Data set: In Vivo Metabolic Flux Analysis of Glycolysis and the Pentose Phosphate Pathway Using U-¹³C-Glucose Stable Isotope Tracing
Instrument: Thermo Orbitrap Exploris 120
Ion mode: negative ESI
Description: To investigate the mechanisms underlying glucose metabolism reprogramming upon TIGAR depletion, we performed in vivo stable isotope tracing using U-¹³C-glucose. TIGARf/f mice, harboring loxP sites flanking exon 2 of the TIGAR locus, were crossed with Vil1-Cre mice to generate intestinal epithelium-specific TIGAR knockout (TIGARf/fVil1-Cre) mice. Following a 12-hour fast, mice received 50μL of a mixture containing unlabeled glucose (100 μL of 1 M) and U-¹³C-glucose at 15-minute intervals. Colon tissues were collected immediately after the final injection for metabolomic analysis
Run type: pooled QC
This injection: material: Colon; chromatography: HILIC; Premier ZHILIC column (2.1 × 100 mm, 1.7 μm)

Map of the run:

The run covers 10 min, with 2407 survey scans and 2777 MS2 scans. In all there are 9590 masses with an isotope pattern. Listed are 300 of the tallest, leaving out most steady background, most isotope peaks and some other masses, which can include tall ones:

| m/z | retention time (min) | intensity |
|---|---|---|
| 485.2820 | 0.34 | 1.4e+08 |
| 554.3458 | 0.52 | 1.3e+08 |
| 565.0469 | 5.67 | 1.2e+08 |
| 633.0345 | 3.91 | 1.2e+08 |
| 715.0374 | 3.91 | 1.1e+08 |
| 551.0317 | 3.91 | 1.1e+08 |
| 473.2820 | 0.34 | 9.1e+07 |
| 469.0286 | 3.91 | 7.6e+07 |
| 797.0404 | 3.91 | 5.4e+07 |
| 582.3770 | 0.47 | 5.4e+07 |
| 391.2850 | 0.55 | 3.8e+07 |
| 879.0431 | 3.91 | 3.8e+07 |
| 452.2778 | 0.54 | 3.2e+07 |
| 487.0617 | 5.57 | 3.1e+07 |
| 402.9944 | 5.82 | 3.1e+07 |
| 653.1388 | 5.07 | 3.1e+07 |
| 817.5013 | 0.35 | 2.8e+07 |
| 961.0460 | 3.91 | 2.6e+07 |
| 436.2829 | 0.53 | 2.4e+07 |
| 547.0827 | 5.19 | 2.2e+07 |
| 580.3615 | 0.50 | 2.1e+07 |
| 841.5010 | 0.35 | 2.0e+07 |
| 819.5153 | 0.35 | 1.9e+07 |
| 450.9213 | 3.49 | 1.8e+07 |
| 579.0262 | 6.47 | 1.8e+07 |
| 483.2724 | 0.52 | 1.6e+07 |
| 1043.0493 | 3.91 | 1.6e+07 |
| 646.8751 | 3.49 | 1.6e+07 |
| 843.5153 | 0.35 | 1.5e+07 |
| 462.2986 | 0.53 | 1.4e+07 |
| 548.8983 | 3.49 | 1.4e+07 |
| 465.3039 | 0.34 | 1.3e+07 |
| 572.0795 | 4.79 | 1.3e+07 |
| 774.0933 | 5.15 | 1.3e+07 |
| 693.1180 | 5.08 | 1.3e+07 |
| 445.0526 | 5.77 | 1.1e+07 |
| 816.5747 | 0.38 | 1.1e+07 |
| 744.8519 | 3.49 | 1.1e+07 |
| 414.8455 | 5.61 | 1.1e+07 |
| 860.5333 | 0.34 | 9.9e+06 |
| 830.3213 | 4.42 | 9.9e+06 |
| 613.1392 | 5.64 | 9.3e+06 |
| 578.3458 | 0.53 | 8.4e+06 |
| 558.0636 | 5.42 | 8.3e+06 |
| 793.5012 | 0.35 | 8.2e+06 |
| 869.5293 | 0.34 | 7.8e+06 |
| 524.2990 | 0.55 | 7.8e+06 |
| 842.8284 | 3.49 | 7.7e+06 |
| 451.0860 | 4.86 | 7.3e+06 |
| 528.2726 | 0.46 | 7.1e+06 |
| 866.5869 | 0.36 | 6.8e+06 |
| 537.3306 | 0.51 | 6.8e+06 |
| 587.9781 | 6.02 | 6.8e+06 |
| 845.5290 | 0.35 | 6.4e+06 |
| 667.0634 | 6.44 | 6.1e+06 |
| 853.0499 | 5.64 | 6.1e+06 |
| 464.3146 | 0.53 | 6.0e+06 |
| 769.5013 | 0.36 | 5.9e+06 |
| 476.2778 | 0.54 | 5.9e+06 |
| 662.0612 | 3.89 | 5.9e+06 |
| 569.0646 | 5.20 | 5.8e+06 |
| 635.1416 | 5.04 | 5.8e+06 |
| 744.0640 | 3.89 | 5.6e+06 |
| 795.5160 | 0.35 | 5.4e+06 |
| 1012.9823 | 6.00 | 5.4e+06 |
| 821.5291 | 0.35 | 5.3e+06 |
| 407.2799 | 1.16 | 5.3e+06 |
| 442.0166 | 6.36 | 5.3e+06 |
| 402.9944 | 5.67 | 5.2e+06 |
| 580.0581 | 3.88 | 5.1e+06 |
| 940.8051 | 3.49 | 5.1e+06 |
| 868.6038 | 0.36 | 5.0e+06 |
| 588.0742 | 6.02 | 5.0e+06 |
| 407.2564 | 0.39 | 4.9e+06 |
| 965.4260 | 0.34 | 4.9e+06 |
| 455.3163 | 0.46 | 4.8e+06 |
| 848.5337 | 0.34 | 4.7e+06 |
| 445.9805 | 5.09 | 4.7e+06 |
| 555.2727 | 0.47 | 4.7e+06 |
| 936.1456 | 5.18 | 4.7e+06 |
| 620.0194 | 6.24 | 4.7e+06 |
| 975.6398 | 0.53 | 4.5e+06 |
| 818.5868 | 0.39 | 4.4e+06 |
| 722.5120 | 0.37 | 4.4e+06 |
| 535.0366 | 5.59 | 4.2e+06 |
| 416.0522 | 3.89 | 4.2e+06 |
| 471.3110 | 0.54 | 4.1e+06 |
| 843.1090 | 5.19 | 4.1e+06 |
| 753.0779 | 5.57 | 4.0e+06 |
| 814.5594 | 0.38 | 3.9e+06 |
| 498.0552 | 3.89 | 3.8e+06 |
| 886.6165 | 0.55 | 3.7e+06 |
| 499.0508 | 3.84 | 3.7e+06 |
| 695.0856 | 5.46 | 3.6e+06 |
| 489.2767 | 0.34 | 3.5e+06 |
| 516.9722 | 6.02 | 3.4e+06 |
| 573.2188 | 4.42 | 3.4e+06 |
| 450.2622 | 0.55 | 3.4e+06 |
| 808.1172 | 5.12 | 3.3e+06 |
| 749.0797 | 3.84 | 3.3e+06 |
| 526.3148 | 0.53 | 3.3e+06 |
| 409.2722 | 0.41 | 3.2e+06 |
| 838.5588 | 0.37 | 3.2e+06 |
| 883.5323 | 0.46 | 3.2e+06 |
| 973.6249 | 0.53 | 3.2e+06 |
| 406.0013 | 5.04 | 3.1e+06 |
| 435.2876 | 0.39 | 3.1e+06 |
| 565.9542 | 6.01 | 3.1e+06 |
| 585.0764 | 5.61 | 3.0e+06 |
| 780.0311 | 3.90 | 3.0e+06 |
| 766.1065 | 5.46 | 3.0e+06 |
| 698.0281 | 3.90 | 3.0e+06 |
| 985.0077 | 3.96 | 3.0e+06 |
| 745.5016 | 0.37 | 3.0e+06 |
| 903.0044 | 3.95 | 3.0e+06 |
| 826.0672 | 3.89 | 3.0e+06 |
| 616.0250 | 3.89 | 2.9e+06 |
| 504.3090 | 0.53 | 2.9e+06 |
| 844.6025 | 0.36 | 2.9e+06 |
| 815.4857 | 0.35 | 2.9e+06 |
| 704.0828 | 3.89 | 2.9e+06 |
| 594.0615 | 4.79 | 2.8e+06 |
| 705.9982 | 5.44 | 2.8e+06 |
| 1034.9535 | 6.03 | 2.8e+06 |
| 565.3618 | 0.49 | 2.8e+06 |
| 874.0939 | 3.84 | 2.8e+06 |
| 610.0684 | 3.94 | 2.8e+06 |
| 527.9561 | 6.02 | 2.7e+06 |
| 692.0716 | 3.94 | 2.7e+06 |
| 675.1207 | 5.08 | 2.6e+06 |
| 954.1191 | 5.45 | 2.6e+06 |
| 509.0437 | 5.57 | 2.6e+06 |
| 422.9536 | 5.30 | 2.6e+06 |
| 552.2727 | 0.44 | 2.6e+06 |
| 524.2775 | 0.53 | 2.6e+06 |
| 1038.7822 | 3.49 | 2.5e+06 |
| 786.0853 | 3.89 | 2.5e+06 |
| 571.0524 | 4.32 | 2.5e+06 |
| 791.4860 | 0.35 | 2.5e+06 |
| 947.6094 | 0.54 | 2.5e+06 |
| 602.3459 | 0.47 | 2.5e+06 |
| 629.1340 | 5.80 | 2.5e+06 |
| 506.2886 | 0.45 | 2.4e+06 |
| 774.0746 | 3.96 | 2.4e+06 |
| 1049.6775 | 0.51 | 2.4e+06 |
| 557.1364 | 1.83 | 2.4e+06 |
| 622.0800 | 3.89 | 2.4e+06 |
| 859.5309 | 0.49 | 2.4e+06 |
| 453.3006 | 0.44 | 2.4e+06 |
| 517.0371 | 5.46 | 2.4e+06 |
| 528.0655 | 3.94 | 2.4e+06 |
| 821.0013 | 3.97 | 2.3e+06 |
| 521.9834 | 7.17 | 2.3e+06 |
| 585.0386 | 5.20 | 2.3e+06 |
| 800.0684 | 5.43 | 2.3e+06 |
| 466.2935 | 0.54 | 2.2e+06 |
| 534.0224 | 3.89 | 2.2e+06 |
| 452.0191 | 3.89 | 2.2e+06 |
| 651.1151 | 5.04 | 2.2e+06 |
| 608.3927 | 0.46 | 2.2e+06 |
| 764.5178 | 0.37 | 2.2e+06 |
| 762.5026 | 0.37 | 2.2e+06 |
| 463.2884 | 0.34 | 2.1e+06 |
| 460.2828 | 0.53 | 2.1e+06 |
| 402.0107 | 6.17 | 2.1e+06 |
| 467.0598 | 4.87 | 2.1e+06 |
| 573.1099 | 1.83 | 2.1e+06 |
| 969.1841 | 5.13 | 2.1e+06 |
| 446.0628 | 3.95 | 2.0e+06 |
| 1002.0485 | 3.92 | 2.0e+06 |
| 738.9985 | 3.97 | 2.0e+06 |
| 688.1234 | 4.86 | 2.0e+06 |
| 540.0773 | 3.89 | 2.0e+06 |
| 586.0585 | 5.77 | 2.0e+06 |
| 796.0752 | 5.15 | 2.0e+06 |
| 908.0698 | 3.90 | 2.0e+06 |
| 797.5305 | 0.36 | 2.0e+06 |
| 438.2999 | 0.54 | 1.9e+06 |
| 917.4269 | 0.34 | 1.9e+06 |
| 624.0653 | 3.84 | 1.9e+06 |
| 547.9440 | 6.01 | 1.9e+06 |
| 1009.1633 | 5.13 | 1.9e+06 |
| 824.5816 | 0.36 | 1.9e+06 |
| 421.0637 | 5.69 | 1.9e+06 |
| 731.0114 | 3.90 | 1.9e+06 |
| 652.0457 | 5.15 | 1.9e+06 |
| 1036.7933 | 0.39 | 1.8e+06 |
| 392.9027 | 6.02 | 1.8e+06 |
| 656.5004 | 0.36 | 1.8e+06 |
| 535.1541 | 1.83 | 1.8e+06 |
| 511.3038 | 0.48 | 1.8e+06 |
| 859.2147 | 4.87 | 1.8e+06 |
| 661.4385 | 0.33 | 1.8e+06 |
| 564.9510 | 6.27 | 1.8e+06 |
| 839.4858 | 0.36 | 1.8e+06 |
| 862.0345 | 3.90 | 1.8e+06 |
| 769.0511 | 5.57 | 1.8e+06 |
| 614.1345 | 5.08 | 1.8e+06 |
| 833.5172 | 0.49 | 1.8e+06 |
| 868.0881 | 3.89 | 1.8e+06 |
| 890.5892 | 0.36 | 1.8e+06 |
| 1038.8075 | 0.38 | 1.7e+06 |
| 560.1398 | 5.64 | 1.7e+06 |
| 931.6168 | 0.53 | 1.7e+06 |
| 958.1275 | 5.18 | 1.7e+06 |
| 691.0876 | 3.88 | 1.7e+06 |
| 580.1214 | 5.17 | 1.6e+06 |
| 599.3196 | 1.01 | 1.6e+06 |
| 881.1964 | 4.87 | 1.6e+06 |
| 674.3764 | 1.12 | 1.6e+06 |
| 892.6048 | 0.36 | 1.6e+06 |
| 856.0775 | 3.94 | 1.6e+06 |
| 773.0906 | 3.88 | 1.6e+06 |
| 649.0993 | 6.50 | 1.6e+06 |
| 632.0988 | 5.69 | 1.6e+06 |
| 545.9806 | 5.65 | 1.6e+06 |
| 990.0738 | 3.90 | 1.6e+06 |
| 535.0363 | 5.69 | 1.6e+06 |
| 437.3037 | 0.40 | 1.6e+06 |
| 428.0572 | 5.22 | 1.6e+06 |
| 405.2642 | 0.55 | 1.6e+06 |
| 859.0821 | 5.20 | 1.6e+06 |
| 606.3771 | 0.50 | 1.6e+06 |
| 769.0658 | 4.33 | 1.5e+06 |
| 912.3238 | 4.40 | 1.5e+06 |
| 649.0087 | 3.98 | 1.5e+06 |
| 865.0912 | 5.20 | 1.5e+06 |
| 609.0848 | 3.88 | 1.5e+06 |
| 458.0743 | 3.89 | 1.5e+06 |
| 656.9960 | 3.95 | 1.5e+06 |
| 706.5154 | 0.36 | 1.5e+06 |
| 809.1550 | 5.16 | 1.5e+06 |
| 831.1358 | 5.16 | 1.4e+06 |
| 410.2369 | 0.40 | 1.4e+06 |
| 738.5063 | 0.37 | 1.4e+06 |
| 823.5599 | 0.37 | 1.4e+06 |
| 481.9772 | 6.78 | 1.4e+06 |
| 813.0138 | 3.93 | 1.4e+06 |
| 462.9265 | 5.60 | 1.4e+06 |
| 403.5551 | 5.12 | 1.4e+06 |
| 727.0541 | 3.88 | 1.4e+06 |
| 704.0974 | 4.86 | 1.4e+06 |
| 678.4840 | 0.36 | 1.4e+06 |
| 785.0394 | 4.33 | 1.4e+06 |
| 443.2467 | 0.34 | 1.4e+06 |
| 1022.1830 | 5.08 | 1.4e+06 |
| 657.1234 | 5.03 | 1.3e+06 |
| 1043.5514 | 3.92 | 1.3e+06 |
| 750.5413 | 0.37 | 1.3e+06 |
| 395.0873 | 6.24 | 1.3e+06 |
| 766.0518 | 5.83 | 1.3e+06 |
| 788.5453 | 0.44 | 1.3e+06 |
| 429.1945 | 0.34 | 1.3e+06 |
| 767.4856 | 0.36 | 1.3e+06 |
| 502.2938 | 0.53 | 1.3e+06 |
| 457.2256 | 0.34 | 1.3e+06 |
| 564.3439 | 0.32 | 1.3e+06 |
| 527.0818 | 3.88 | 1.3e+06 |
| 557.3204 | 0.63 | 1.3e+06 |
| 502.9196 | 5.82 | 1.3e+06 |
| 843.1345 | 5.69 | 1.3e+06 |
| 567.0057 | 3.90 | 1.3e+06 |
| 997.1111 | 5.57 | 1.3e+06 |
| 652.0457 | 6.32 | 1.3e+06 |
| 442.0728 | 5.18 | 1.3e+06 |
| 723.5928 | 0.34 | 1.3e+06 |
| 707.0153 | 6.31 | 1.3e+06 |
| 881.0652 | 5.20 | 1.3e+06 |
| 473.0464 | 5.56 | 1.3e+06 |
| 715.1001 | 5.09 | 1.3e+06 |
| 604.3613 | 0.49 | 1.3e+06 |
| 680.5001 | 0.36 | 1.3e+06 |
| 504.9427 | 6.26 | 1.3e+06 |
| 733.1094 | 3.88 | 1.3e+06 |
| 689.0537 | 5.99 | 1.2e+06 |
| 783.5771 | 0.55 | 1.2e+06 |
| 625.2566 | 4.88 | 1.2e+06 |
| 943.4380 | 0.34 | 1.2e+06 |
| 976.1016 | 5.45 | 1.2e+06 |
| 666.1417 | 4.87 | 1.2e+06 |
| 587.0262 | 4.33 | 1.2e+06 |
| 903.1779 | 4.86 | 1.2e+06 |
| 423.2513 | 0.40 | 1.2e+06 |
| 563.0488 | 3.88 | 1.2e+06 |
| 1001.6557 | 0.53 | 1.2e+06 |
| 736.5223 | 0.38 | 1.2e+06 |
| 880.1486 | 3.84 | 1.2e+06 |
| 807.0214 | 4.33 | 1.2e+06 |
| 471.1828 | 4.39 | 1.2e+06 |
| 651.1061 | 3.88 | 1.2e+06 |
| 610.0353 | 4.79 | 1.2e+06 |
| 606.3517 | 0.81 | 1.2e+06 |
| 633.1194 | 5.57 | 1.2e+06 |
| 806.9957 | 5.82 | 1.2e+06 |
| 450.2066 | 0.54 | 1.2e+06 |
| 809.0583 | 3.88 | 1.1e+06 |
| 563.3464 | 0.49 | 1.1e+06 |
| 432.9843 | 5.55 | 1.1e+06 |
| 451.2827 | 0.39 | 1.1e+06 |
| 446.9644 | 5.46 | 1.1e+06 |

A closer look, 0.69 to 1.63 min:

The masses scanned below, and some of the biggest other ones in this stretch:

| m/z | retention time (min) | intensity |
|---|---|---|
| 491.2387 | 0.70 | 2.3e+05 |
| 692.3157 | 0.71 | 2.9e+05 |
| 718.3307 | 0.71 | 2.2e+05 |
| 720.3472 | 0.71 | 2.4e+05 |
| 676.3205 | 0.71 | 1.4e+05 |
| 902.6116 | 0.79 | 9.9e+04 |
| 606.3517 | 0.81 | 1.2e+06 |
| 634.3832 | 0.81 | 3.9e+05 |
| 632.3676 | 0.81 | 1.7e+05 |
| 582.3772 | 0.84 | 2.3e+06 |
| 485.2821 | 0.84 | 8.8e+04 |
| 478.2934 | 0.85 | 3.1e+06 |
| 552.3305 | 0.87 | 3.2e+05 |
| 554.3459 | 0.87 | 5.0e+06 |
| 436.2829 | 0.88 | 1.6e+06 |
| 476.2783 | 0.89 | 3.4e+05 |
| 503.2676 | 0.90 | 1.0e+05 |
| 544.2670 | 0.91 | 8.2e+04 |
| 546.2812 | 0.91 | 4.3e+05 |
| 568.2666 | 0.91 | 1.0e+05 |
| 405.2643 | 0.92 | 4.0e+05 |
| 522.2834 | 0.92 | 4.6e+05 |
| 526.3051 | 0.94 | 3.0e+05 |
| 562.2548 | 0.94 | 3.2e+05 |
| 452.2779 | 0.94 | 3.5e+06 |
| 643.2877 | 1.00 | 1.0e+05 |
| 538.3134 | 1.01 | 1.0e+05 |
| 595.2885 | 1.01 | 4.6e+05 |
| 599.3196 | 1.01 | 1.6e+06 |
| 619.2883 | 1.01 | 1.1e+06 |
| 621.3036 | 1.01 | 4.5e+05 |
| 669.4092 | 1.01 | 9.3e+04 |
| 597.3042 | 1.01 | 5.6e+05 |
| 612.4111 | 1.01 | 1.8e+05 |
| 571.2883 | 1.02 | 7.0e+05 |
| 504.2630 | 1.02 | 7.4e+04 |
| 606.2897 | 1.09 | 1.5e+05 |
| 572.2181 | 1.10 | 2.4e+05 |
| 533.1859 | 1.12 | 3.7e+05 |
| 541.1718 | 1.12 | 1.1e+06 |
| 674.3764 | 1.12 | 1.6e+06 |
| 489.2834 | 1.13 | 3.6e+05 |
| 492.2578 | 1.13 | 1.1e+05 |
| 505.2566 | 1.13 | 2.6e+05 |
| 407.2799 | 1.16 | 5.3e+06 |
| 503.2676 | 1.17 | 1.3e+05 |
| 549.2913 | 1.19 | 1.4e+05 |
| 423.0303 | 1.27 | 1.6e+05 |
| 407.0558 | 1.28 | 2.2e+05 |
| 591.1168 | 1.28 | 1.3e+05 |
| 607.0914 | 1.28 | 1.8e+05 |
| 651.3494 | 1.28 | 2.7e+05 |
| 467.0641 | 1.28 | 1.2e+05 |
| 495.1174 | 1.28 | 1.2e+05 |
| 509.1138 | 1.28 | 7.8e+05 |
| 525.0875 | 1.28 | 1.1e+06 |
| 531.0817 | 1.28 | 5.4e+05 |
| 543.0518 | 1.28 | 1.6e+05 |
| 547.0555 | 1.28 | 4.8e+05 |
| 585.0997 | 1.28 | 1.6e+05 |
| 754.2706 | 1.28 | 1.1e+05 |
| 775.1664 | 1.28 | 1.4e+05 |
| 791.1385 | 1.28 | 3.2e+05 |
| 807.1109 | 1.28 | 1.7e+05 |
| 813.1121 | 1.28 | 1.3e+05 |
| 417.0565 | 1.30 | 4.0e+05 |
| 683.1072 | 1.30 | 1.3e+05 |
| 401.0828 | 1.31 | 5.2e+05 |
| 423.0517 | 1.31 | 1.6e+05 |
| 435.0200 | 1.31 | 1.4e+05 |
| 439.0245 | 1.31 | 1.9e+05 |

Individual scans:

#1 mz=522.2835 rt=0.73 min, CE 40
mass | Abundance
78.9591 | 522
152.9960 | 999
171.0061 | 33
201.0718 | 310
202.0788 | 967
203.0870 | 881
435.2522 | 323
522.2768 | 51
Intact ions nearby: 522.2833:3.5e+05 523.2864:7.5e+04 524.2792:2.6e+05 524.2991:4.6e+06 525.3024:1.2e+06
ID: Ion formula C24H45NO9P-; adduct and structure open. Estimated probability 1.00.
Peak formulas, by exact mass:
435.2522 C21H40O7P- (C3H5NO2 lost)
152.9960 C3H6O5P-
78.9591 O3P-

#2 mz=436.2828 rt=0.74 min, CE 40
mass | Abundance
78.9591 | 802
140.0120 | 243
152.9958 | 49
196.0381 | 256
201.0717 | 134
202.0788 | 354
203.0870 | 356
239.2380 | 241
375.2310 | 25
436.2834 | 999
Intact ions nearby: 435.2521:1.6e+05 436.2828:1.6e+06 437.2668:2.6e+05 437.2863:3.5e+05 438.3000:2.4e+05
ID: Ion formula C21H43NO6P-; adduct and structure open. Estimated probability 1.00.
Peak formulas, by exact mass:
436.2834 precursor
239.2380 C16H31O-
196.0381 C5H11NO5P-
152.9958 C3H6O5P-
140.0120 C2H7NO4P-
78.9591 O3P-

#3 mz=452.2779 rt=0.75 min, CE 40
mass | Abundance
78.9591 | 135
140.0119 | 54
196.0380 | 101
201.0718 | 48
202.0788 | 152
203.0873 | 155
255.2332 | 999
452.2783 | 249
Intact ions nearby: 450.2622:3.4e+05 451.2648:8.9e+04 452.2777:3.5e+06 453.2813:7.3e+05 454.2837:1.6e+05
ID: LPE 16:0, C21H44NO7P, [M-H]-; lysophosphatidylethanolamine by its class-specific fragments.
Peak formulas, by exact mass:
452.2783 precursor
255.2332 C16H31O2-
196.0380 C5H11NO5P-
140.0119 C2H7NO4P-
78.9591 O3P-

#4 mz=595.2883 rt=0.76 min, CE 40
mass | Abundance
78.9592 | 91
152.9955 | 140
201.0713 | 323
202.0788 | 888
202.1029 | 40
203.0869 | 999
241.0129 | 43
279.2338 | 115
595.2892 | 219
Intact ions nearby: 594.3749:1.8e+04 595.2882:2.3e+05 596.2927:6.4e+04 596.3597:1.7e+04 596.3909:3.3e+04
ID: Lipid: LPI 18:2 (C27H49O12P, [M-H]-).
Peak formulas, by exact mass:
595.2892 precursor
279.2338 C18H31O2-
241.0129 C6H10O8P-
152.9955 C3H6O5P-
78.9592 O3P-

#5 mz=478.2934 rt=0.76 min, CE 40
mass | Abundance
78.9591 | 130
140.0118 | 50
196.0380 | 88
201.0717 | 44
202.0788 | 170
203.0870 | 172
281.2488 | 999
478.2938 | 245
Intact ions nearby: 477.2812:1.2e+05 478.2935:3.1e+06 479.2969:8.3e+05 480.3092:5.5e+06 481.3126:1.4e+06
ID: Level 3: LPE 18:1 | C23H46NO7P | [M-H]-.
Peak formulas, by exact mass:
478.2938 precursor
281.2488 C18H33O2-
196.0380 C5H11NO5P-
140.0118 C2H7NO4P-
78.9591 O3P-

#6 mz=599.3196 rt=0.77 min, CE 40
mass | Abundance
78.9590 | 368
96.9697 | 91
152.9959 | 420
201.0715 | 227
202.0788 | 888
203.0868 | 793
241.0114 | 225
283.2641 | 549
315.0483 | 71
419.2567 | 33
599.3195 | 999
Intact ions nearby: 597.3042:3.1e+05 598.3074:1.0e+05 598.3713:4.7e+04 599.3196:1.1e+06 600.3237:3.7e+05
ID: LPI 18:0, C27H53O12P, [M-H]-; lysophosphatidylinositol by its class-specific fragments.
Peak formulas, by exact mass:
599.3195 precursor
315.0483 C9H16O10P-
283.2641 C18H35O2-
241.0114 C6H10O8P-
152.9959 C3H6O5P-
96.9697 H2O4P-
78.9590 O3P-

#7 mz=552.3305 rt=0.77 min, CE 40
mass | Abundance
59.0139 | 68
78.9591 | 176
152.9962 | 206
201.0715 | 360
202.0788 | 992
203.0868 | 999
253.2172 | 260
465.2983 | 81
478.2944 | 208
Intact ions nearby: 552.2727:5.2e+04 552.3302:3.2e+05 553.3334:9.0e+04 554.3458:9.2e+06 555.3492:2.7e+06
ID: Ion formula probably C26H51NO9P-. Estimated probability 0.78.
Peak formulas, by exact mass:
478.2944 C23H45NO7P- (C3H6O2 lost)
465.2983 C23H46O7P- (C3H5NO2 lost)
253.2172 C16H29O2-
152.9962 C3H6O5P-
78.9591 O3P-
59.0139 C2H3O2-

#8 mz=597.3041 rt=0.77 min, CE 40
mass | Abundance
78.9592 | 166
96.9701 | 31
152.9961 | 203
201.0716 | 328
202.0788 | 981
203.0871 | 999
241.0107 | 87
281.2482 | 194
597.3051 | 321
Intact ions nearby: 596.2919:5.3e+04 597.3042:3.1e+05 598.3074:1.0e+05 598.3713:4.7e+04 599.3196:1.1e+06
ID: Lipid: LPI 18:1 (C27H51O12P, [M-H]-). The chain is known only by its carbons and double bonds.
Peak formulas, by exact mass:
597.3051 precursor
281.2482 C18H33O2-
152.9961 C3H6O5P-
78.9592 O3P-

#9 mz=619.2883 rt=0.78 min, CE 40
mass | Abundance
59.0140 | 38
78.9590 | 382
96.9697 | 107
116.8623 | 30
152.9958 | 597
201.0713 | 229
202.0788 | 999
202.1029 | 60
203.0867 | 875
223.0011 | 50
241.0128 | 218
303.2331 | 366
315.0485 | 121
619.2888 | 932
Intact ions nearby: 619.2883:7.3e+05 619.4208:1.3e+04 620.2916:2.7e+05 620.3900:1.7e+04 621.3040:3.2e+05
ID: Elutes with scan 8, and together they fit one molecule, C27H51O12P, as [M-H]- there and [M+Na-2H]- here. Going by this scan only: LPI 20:4, C29H49O12P, [M-H]-; lysophosphatidylinositol by its class-specific fragments.
Peak formulas, by exact mass:
619.2888 precursor
315.0485 C9H16O10P-
303.2331 C20H31O2-
241.0128 C6H10O8P-
223.0011 C6H8O7P-
152.9958 C3H6O5P-
96.9697 H2O4P-
78.9590 O3P-

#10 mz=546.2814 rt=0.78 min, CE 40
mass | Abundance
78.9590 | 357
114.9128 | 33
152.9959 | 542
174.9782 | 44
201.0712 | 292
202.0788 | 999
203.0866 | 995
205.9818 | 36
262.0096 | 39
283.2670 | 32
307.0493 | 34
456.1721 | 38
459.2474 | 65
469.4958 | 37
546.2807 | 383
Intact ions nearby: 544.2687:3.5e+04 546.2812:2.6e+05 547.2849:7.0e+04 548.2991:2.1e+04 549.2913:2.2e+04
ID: Ion formula C24H46NNaO9P-; adduct and structure open. Estimated probability 0.93. Likely class: Glycerophospholipids. This ion alone may not settle the call.
Peak formulas, by exact mass:
546.2807 precursor
174.9782 C3H5NaO5P-
78.9590 O3P-

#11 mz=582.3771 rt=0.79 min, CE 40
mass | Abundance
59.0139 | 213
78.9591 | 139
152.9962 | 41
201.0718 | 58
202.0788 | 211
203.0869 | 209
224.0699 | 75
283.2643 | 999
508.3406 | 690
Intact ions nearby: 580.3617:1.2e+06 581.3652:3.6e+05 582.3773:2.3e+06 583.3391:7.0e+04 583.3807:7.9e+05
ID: Level 3: C26H54NO7P | [M+CH3COO]- | LPC 18:0 or isomer. The spectrum gives chain length, not branching or attachment site.
Peak formulas, by exact mass:
508.3406 C25H51NO7P- (C3H6O2 lost)
283.2643 C18H35O2-
224.0699 C7H15NO5P-
152.9962 C3H6O5P-
78.9591 O3P-

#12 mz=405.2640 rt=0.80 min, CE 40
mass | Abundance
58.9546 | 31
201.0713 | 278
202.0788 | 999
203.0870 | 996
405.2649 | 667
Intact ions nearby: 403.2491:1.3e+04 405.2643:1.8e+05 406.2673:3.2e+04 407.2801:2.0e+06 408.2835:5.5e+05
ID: C24H37O5- fits the precursor's mass; [M-H]- of C24H38O5. Structure not assigned.

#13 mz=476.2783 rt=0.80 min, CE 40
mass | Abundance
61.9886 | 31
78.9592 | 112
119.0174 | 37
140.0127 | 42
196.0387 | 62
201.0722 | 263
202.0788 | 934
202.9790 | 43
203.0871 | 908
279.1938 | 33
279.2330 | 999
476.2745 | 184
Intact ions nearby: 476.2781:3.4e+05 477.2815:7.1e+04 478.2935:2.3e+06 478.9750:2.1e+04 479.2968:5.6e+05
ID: Fragments are those of a lysophosphatidylethanolamine. Mass fits LPE 18:2, C23H44NO7P, as [M-H]-.
Peak formulas, by exact mass:
476.2745 precursor
279.2330 C18H31O2-
196.0387 C5H11NO5P-
140.0127 C2H7NO4P-
78.9592 O3P-

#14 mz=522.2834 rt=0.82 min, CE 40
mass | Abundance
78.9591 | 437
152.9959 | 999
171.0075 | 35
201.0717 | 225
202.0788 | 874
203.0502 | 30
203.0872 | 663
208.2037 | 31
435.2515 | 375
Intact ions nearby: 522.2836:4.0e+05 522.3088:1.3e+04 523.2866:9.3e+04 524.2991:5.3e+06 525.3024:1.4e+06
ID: Ion formula C24H45NO9P-; adduct and structure open. Estimated probability 1.00.
Peak formulas, by exact mass:
435.2515 C21H40O7P- (C3H5NO2 lost)
152.9959 C3H6O5P-
78.9591 O3P-

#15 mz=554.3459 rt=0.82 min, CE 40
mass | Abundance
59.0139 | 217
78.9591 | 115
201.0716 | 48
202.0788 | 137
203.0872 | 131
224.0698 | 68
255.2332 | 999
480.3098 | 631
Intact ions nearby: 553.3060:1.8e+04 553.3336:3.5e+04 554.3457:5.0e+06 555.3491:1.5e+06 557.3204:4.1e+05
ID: Ion formula C26H53NO9P-; adduct and structure open. Estimated probability 1.00.
Peak formulas, by exact mass:
480.3098 C23H47NO7P- (C3H6O2 lost)
255.2332 C16H31O2-
224.0698 C7H15NO5P-
78.9591 O3P-
59.0139 C2H3O2-

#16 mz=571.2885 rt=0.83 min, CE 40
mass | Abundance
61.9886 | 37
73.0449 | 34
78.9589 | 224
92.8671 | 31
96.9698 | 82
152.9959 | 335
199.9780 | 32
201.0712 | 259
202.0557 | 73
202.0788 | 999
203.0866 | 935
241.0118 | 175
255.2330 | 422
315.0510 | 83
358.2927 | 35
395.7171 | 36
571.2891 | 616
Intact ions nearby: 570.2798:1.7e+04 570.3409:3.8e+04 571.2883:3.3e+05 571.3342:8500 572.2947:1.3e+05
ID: Fragments are those of a lysophosphatidylinositol. Mass fits LPI 16:0, C25H49O12P, as [M-H]-.
Peak formulas, by exact mass:
571.2891 precursor
255.2330 C16H31O2-
241.0118 C6H10O8P-
152.9959 C3H6O5P-
96.9698 H2O4P-
78.9589 O3P-

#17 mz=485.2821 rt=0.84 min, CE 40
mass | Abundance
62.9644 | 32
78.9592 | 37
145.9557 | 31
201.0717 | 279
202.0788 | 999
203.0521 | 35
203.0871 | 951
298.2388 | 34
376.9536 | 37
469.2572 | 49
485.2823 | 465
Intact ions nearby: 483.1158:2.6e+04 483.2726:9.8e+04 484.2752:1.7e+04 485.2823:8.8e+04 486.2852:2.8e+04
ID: Ion formula probably C29H42O4P-. Estimated probability 0.57.
Candidates for C29H43O4P [M-H]-, with the chance of each:
17% CC(C)(C)c1cc2c(c(C(C)(C)C)c1)OP(=O)(O)Oc1c(cc(C(C)(C)C)cc1C(C)(C)C)C2
83% not listed

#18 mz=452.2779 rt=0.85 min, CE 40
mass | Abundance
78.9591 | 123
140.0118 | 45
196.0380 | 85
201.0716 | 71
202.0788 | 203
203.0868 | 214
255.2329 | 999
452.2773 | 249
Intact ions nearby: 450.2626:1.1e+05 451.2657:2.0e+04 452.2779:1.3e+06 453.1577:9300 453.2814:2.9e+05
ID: Level 3: LPE 16:0 | C21H44NO7P | [M-H]-.
Peak formulas, by exact mass:
452.2773 precursor
255.2329 C16H31O2-
196.0380 C5H11NO5P-
140.0118 C2H7NO4P-
78.9591 O3P-

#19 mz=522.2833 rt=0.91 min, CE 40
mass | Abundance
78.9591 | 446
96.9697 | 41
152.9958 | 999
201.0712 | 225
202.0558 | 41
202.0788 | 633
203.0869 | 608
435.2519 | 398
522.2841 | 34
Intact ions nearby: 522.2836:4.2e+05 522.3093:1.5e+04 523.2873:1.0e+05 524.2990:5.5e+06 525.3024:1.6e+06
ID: Ion formula C24H45NO9P-; adduct and structure open. Estimated probability 1.00. Likely class: Glycerophospholipids.
Peak formulas, by exact mass:
522.2841 precursor
435.2519 C21H40O7P- (C3H5NO2 lost)
152.9958 C3H6O5P-
96.9697 H2O4P-
78.9591 O3P-

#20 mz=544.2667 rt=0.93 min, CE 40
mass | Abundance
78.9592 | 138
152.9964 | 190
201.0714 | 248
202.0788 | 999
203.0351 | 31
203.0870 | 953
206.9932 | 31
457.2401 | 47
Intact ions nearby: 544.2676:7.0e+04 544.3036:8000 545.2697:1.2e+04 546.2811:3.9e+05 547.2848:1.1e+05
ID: Likely the lipid LPS 18:1 (C24H46NO9P, [M+Na-2H]-). This ion alone may not settle the call. Estimated probability 0.79.
Peak formulas, by exact mass:
78.9592 O3P-

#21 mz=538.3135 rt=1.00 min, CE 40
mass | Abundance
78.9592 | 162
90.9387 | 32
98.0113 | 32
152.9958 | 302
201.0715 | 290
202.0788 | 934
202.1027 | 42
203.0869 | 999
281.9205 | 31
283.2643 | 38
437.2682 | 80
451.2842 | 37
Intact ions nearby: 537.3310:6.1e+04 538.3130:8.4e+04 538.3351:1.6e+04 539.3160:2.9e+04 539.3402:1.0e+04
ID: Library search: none. Tentative formulas, best first: C25H49NO9P- 0.58. If C25H49NO9P-: peaks explained: 437.2682 C21H42O7P-, 152.9958 C3H6O5P-, 78.9592 O3P-.

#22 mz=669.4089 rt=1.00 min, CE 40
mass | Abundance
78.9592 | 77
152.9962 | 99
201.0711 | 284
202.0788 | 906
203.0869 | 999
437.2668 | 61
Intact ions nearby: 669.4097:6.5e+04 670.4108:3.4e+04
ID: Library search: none. Tentative formulas, best first: C31H62N2O11P- 0.14.

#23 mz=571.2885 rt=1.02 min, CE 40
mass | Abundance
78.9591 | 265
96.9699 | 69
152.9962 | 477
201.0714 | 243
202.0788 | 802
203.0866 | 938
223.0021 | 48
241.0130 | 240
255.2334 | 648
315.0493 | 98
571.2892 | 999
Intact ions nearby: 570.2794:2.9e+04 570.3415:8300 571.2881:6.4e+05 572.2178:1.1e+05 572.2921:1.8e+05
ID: LPI 16:0, C25H49O12P, [M-H]-; lysophosphatidylinositol by its class-specific fragments.
Peak formulas, by exact mass:
571.2892 precursor
315.0493 C9H16O10P-
255.2334 C16H31O2-
223.0021 C6H8O7P-
152.9962 C3H6O5P-
96.9699 H2O4P-
78.9591 O3P-

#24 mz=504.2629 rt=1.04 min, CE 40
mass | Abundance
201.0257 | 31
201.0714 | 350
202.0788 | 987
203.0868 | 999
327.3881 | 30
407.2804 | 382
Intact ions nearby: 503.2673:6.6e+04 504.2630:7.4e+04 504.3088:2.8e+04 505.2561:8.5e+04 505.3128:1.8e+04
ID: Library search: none. Tentative formulas, best first: C24H42NO8S- 0.77.

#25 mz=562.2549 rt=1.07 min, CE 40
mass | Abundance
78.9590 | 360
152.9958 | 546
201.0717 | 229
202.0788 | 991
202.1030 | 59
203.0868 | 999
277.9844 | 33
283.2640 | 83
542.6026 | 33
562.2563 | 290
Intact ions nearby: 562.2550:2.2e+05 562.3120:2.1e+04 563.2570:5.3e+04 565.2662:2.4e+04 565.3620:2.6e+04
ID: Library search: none. Tentative formulas, best first: C22H46NO11P2- 0.75. If C22H46NO11P2-: assigned ions: 283.2640 C18H35O2-, 152.9958 C3H6O5P-, 78.9590 O3P-.

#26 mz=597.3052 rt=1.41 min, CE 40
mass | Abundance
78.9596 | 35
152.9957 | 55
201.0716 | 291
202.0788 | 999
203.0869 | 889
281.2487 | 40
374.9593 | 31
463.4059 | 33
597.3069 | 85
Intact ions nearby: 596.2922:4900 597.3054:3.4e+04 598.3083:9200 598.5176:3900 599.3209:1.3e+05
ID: C27H50O12P-; most likely C27H51O12P as [M-H]-. No structure assigned. Estimated probability 0.88.
Peak formulas, by exact mass:
597.3069 precursor
281.2487 C18H33O2-
152.9957 C3H6O5P-

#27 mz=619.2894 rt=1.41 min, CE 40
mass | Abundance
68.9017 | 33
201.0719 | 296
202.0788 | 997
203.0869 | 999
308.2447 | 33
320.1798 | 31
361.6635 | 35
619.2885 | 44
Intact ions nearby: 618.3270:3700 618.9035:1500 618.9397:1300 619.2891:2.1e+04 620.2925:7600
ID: This mass peaks at the same time as that of scan 8, and together they fit one molecule, C27H51O12P, as [M-H]- there and [M+Na-2H]- here. Without that clue: Likely the lipid LPI 20:4 (C29H49O12P, [M-H]-). This scan alone may not settle the call. Estimated probability 0.86.

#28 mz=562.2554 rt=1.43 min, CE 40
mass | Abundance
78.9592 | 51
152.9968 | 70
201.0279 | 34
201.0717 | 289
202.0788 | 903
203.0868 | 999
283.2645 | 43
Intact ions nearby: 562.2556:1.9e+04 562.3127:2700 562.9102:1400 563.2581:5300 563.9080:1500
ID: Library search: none. Formula: undetermined.

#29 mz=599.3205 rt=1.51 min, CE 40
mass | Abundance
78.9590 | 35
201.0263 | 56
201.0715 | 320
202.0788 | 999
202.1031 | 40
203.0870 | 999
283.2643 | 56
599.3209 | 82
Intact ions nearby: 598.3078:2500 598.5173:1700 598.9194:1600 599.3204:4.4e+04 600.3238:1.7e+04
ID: Likely the lipid LPI 18:0 (C27H53O12P, [M-H]-). This scan alone may not settle the call. Estimated probability 0.71.
Peak formulas, by exact mass:
599.3209 precursor
283.2643 C18H35O2-

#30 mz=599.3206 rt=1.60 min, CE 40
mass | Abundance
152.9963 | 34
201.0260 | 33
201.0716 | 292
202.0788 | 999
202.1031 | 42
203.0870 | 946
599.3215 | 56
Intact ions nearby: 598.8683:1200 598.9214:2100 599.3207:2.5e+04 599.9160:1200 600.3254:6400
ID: Likely the lipid LPI 18:0 (C27H53O12P, [M-H]-). This scan alone may not settle the call. Estimated probability 0.71.

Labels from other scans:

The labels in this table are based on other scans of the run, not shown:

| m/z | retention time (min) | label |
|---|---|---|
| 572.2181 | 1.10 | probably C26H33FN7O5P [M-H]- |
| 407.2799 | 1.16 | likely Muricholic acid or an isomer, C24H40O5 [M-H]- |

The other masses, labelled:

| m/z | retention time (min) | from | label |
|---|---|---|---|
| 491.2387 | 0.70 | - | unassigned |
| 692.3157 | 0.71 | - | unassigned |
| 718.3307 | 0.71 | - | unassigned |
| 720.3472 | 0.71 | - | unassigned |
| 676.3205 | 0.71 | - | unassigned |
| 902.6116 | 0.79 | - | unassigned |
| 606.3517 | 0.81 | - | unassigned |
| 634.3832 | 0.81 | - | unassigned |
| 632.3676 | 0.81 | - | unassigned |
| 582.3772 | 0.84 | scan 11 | tentatively LPC 18:0 or an isomer, C26H54NO7P [M+CH3COO]- |
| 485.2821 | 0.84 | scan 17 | tentatively C29H42O4P- |
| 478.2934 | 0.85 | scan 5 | LPE 18:1, C23H46NO7P [M-H]- |
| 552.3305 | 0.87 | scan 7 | tentatively C26H51NO9P- |
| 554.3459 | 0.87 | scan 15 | C26H53NO9P- |
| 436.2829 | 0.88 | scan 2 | C21H43NO6P- |
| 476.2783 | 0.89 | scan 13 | LPE 18:2, C23H44NO7P [M-H]- |
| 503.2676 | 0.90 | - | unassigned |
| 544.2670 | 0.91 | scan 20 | likely LPS 18:1, C24H46NO9P [M+Na-2H]- |
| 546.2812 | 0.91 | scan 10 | probably C24H46NNaO9P- |
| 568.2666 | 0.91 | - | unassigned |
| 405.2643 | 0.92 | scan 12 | probably C24H38O5 [M-H]- |
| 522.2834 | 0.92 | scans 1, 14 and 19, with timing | probably [M-H]- of the molecule that gives 544.2670 (likely LPS 18:1) |
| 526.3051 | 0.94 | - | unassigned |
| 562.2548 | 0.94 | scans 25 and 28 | unassigned |
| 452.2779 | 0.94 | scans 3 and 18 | LPE 16:0, C21H44NO7P [M-H]- |
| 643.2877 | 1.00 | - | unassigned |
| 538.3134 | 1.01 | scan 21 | unassigned |
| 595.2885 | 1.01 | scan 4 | LPI 18:2, C27H49O12P [M-H]- |
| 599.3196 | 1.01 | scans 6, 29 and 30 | LPI 18:0, C27H53O12P [M-H]- |
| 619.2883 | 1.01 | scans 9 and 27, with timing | LPI 20:4, C29H49O12P [M-H]-, though it may just be [M+Na-2H]- of the molecule that gives 597.3042 (LPI 18:1) |
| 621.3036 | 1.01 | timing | probably [M+Na-2H]- of the molecule that gives 599.3196 (LPI 18:0) |
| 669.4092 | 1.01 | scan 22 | unassigned |
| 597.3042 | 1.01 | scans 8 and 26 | LPI 18:1, C27H51O12P [M-H]- |
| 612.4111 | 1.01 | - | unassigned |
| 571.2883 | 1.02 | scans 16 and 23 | LPI 16:0, C25H49O12P [M-H]- |
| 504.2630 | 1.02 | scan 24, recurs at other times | unassigned (perhaps background, or a peak's tail) |
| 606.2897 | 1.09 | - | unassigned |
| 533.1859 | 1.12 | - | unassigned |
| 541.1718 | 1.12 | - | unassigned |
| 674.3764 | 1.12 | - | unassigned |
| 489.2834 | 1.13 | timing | probably [M-H+CH3COONa]- of the molecule that gives 407.2799 (likely Muricholic acid or an isomer) |
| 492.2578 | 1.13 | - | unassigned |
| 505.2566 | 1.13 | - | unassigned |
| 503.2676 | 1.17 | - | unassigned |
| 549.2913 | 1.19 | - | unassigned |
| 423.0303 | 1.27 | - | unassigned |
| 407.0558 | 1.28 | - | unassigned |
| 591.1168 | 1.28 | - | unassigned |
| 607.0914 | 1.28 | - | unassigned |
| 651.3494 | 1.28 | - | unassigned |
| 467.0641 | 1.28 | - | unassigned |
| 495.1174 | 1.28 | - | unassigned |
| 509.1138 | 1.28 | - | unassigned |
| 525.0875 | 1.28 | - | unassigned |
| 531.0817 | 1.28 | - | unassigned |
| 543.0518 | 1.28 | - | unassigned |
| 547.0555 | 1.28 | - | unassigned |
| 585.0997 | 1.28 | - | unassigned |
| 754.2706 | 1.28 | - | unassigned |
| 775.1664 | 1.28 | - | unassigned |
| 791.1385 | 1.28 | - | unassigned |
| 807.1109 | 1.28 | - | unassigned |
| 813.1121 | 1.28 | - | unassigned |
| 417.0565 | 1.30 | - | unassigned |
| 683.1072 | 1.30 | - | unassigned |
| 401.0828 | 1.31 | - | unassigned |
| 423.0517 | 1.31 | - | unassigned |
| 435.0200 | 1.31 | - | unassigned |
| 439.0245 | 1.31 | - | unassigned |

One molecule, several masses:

- At 0.91 min, 2 masses probably come from one molecule, likely LPS 18:1 (C24H46NO9P): 544.2670 [M+Na-2H]- and 522.2834 [M-H]-.
- At 1.01 min, 2 masses probably come from one molecule, LPI 18:0 (C27H53O12P): 599.3196 [M-H]- and 621.3036 [M+Na-2H]-.
- At 1.16 min, 2 masses probably come from one molecule, likely Muricholic acid or an isomer (C24H40O5): 407.2799 [M-H]- and 489.2834 [M-H+CH3COONa]-.